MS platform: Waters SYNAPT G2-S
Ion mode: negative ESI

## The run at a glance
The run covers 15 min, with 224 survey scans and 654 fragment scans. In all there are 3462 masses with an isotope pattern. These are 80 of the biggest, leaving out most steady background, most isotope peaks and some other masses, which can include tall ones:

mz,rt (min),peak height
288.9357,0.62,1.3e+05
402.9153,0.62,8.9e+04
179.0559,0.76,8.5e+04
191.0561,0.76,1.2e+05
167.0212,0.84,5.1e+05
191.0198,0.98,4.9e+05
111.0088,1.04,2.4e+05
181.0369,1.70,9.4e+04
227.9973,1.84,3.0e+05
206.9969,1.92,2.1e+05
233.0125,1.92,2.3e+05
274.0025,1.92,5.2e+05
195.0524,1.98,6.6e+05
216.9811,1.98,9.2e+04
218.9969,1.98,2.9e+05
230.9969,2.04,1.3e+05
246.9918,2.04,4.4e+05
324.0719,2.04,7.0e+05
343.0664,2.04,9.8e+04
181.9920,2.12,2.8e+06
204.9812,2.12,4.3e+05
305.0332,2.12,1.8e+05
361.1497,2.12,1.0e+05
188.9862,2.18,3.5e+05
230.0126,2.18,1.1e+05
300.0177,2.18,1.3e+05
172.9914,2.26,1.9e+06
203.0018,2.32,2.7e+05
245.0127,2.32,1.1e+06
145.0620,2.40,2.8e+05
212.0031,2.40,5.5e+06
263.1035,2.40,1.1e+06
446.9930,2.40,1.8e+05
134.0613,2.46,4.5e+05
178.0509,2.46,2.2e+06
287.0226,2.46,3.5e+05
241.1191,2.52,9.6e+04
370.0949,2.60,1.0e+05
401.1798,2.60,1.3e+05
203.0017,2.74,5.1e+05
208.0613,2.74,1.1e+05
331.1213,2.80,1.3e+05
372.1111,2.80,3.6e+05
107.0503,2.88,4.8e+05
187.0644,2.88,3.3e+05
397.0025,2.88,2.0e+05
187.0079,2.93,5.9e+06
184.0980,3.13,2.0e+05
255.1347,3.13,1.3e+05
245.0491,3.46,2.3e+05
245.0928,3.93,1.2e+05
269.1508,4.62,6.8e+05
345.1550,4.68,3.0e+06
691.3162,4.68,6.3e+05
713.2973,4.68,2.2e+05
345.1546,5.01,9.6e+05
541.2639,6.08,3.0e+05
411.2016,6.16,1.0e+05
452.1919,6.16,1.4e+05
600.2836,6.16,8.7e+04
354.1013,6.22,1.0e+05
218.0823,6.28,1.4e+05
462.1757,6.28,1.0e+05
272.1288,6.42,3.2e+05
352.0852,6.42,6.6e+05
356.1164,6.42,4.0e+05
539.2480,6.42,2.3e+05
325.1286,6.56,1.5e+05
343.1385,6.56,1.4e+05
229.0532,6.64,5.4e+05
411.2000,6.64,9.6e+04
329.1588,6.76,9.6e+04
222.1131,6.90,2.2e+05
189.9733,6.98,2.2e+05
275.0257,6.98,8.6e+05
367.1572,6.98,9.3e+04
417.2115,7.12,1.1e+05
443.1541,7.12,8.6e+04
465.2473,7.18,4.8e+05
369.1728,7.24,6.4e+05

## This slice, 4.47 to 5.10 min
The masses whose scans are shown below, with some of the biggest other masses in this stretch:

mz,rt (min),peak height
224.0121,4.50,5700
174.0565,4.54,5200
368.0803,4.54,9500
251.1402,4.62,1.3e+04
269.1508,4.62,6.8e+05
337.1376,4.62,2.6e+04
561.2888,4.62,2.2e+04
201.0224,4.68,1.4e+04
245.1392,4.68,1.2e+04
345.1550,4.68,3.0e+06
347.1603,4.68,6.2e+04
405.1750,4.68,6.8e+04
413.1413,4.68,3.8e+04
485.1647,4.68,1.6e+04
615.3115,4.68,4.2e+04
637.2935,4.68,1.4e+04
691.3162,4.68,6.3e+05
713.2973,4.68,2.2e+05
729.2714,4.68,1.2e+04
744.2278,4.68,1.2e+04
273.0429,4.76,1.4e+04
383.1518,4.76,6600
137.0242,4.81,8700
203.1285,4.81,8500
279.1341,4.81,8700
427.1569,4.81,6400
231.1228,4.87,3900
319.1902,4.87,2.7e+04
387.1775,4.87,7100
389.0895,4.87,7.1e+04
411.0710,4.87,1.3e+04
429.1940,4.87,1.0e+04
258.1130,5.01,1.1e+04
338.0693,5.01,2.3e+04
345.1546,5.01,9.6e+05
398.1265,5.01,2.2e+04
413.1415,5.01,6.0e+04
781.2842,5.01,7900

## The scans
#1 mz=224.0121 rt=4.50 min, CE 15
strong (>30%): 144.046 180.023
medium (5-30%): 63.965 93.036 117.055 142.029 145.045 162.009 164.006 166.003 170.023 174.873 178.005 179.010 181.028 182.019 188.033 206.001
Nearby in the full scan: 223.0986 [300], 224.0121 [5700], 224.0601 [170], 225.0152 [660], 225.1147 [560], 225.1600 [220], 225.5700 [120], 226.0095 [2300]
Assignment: The ion is C10H7ClNO3-.
Annotated peaks: 93.036 C6H5O-; 144.046 C9H6NO-; 178.005 C9H5ClNO-; 180.023 C9H7ClNO-; 206.001 C10H5ClNO2-

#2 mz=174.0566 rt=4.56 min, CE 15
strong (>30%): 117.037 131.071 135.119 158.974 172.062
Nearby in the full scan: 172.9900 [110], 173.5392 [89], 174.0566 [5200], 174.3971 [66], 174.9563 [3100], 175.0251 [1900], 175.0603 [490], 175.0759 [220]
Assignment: Ion formula probably C10H8NO2-. This scan alone may not settle the call. Much of the strong signal is not assigned to this ion.

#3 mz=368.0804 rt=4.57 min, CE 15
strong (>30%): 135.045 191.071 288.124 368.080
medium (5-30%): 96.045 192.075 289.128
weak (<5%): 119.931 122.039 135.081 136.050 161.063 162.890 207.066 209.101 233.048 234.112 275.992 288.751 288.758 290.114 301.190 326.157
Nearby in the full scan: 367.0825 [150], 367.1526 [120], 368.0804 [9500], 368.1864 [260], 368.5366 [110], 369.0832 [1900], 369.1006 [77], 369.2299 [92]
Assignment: Neutral losses: SO3 to 288.124. Ranked ion formulas (unconfirmed): C16H18NO7S- 0.72. The first would be C16H19NO7S as [M-H]-. If C16H18NO7S-: assigned ions: 288.124 C16H18NO4-, 191.071 C11H11O3-, 135.045 C8H7O2-, 96.045 C5H6NO-. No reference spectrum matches.

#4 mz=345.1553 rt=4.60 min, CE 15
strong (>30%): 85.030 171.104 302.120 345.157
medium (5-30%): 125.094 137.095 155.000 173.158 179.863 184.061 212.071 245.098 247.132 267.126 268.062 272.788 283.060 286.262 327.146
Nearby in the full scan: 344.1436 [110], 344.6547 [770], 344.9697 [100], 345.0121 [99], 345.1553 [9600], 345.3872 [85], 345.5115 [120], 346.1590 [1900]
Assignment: Ion formula probably C16H25O8-. This scan alone may not settle the call.

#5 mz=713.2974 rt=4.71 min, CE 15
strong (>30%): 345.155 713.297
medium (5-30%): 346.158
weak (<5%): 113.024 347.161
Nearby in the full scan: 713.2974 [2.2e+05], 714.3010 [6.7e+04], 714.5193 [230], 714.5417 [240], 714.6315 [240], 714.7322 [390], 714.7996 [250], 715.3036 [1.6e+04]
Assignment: Comes out with scan 4, and together they fit one molecule, C16H26O8, as [M-H]- there and [2M+Na-2H]- here. Without that clue: Ranked ion formulas (unconfirmed): C31H54O14PS- 0.16. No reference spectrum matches.

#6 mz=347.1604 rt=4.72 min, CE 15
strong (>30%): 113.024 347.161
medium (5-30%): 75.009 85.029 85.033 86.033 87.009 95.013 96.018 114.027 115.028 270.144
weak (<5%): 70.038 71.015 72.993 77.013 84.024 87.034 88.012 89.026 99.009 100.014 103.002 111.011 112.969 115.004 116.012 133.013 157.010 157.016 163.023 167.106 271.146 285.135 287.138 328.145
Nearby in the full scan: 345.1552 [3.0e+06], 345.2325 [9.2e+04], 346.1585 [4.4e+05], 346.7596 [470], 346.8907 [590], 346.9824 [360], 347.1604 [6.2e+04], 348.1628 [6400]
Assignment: Formula: undetermined. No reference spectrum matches.

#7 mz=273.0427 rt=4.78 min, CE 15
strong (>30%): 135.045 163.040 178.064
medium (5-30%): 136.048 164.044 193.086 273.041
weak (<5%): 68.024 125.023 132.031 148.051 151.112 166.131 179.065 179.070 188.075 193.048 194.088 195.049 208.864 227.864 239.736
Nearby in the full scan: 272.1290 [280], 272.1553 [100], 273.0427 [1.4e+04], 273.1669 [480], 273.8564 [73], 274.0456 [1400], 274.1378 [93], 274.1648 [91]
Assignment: C11H13O6S-; most likely C11H14O6S as [M-H]-. No structure assigned. Class: Organic sulfuric acids and derivatives. This scan alone may not settle the call.
Annotated peaks: 125.023 C6H5O3-; 135.045 C8H7O2-; 163.040 C9H7O3-; 193.086 C11H13O3-; 273.041 C11H13O6S- (precursor)

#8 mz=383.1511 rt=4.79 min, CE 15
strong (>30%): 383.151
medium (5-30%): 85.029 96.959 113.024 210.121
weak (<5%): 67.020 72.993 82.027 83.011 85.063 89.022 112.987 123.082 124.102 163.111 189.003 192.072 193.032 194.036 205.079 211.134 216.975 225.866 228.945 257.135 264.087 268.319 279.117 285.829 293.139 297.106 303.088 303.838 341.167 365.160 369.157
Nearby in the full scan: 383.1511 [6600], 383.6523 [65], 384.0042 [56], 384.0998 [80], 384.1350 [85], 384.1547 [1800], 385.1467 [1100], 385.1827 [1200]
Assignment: The ion is C19H27O6S-. This scan alone may not settle the call.

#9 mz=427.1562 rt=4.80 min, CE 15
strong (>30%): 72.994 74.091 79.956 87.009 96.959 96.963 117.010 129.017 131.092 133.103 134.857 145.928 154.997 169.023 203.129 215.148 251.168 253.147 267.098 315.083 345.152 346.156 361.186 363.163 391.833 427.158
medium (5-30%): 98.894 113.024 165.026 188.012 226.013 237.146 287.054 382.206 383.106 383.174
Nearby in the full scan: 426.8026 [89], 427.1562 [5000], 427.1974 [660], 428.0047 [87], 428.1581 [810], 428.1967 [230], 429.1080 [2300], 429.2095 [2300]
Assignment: Ion formula probably C18H28NaO10-. Another ion of the same compound would help confirm this.

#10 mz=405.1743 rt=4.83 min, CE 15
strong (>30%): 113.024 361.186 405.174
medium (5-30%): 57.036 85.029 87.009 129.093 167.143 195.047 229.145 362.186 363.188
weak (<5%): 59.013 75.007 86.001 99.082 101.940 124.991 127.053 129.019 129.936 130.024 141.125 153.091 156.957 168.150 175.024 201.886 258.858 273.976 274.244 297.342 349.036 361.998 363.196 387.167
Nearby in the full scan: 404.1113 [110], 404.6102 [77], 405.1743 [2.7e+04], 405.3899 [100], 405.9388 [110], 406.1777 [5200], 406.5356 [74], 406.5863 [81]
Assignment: This mass peaks at the same time as that of scan 4, and together they fit one molecule, C16H26O8, as [M-H]- there and [M+CH3COO]- here. So this ion is probably C18H29O10-.
Annotated peaks: 57.036 C3H5O-; 59.013 C2H3O2-; 85.029 C4H5O2-; 87.009 C3H3O3-; 99.082 C6H11O-; 113.024 C5H5O3-; 129.019 C5H5O4-; 129.093 C7H13O2-; 153.091 C9H13O2-; 175.024 C6H7O6-; 195.047 C13H7O2-; 229.145 C12H21O4-; 361.186 C17H29O8-; 387.167 C18H27O9-; 405.174 C18H29O10- (precursor)

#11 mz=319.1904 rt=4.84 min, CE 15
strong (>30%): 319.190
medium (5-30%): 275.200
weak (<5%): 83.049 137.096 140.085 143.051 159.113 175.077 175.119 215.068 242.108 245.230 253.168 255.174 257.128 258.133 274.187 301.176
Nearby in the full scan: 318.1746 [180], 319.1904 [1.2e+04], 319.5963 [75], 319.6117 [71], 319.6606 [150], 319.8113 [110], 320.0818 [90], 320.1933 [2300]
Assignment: Ion formula probably C19H27O4-.
Annotated peaks: 137.096 C9H13O-; 143.051 C10H7O-; 175.077 C11H11O2-; 255.174 C18H23O-; 275.200 C18H27O2-; 319.190 C19H27O4- (precursor)

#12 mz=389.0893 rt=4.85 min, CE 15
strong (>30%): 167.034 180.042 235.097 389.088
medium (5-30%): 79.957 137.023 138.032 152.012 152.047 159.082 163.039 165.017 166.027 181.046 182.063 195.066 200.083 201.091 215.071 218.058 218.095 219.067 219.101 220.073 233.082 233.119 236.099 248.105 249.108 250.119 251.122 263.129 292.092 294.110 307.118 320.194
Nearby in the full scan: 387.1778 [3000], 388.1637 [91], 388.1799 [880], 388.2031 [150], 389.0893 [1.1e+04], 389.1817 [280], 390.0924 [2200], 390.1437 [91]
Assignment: Ion formula probably C16H21O9S-. This scan alone may not settle the call.
Annotated peaks: 137.023 C7H5O3-; 159.082 C11H11O-; 163.039 C9H7O3-; 167.034 C8H7O4-; 195.066 C10H11O4-; 201.091 C13H13O2-; 215.071 C13H11O3-; 219.067 C12H11O4-; 219.101 C13H15O3-; 233.082 C13H13O4-; 233.119 C14H17O3-; 235.097 C13H15O4-; 263.129 C15H19O4-; 307.118 C16H19O6-; 389.088 C16H21O9S- (precursor)

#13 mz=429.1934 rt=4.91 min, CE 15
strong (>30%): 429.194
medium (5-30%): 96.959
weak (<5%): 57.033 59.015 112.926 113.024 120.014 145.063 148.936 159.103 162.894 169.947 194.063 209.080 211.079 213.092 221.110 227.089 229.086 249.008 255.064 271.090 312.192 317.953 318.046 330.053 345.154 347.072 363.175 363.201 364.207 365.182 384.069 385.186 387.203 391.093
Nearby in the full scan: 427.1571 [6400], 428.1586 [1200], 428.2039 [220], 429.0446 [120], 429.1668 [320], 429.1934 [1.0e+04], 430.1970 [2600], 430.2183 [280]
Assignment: Formula: undetermined. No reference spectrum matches.

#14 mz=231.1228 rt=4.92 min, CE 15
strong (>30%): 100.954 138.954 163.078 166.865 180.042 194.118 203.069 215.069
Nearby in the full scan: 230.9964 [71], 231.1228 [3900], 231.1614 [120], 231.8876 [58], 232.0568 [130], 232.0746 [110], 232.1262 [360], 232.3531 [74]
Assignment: Ion formula probably C11H19O5-. Another ion of the same compound would help confirm this. Much of the strong signal is not assigned to this ion.

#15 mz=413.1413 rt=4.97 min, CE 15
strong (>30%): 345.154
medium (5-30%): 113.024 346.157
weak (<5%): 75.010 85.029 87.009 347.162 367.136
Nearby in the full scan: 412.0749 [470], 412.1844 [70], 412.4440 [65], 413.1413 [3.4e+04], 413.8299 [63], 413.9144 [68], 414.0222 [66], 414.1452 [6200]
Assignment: Ion formula probably C17H26NaO10-. Another ion of the same compound would help confirm this.
Annotated peaks: 113.024 C5H5O3-

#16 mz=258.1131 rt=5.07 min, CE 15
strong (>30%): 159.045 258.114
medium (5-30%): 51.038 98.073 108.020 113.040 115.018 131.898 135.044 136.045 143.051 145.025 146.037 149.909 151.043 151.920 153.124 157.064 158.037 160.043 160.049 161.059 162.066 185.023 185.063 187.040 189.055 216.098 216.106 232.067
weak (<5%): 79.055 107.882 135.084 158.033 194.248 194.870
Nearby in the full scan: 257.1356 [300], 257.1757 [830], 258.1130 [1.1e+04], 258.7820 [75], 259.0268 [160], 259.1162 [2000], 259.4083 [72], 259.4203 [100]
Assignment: Ion formula probably C15H16NO3-.
Chance of each structure for C15H17NO3 [M-H]-: COc1cccc2c1CC(C(=O)NC1CC1)CC2=O (5%); Cc1cc(=O)oc2c(CN3CCCC3)c(O)ccc12 (5%); something else (90%)
Annotated peaks: 79.055 C6H7-; 113.040 C9H5-; 135.044 C8H7O2-; 143.051 C10H7O-; 159.045 C10H7O2-; 187.040 C11H7O3-; 189.055 C11H9O3-; 258.114 C15H16NO3- (precursor)

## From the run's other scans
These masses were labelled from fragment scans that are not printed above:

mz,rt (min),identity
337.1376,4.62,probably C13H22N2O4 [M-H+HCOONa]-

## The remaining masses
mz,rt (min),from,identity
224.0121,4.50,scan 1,C10H7ClNO3-
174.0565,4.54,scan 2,tentatively C10H8NO2- (the spectrum may be mixed)
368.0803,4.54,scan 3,no label
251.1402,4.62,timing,probably [M-H-H2O]- of the molecule that gives 337.1376 (C13H22N2O4)
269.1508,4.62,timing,probably [M-H]- of the molecule that gives 337.1376 (C13H22N2O4)
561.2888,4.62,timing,probably [2M+Na-2H]- of the molecule that gives 337.1376 (C13H22N2O4)
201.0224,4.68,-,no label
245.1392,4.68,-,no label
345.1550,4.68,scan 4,"tentatively C16H25O8-, which with 405.1750, 413.1413, 691.3162 and 713.2973 fits [M-H]- of C16H26O8"
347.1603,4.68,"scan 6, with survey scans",probably an isotope peak of 345.1550
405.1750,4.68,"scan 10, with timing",probably [M+CH3COO]- of the molecule that gives 345.1550 (tentatively C16H26O8)
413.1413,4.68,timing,probably [M-H+HCOONa]- of the molecule that gives 345.1550 (tentatively C16H26O8)
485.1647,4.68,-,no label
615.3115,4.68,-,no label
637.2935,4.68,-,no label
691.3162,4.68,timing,probably [2M-H]- of the molecule that gives 345.1550 (tentatively C16H26O8)
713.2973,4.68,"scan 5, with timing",probably [2M+Na-2H]- of the molecule that gives 345.1550 (tentatively C16H26O8)
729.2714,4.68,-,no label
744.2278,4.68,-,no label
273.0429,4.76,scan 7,probably C11H14O6S [M-H]-
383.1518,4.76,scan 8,probably C19H27O6S-
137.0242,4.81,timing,probably an in-source fragment of the molecule that gives 389.0895 (tentatively C16H21O9S-)
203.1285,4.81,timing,probably an in-source fragment of the molecule that gives 427.1569 (tentatively C18H28NaO10-)
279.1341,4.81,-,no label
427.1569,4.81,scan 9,tentatively C18H28NaO10-
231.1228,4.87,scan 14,tentatively C11H19O5- (the spectrum may be mixed)
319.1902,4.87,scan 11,tentatively C19H27O4-
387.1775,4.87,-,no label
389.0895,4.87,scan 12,tentatively C16H21O9S-
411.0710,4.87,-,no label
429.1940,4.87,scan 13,no label
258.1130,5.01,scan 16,tentatively C15H16NO3-
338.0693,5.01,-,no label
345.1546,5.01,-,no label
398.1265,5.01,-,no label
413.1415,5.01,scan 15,tentatively C17H26NaO10-
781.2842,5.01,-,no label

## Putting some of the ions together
- At 4.62 min, 4 masses probably come from one molecule, C13H22N2O4: 337.1376 [M-H+HCOONa]-, 269.1508 [M-H]-, 251.1402 [M-H-H2O]- and 561.2888 [2M+Na-2H]-.
- At 4.68 min, 5 masses probably come from one molecule, C16H26O8: 345.1550 [M-H]-, 405.1750 [M+CH3COO]-, 413.1413 [M-H+HCOONa]-, 691.3162 [2M-H]- and 713.2973 [2M+Na-2H]-.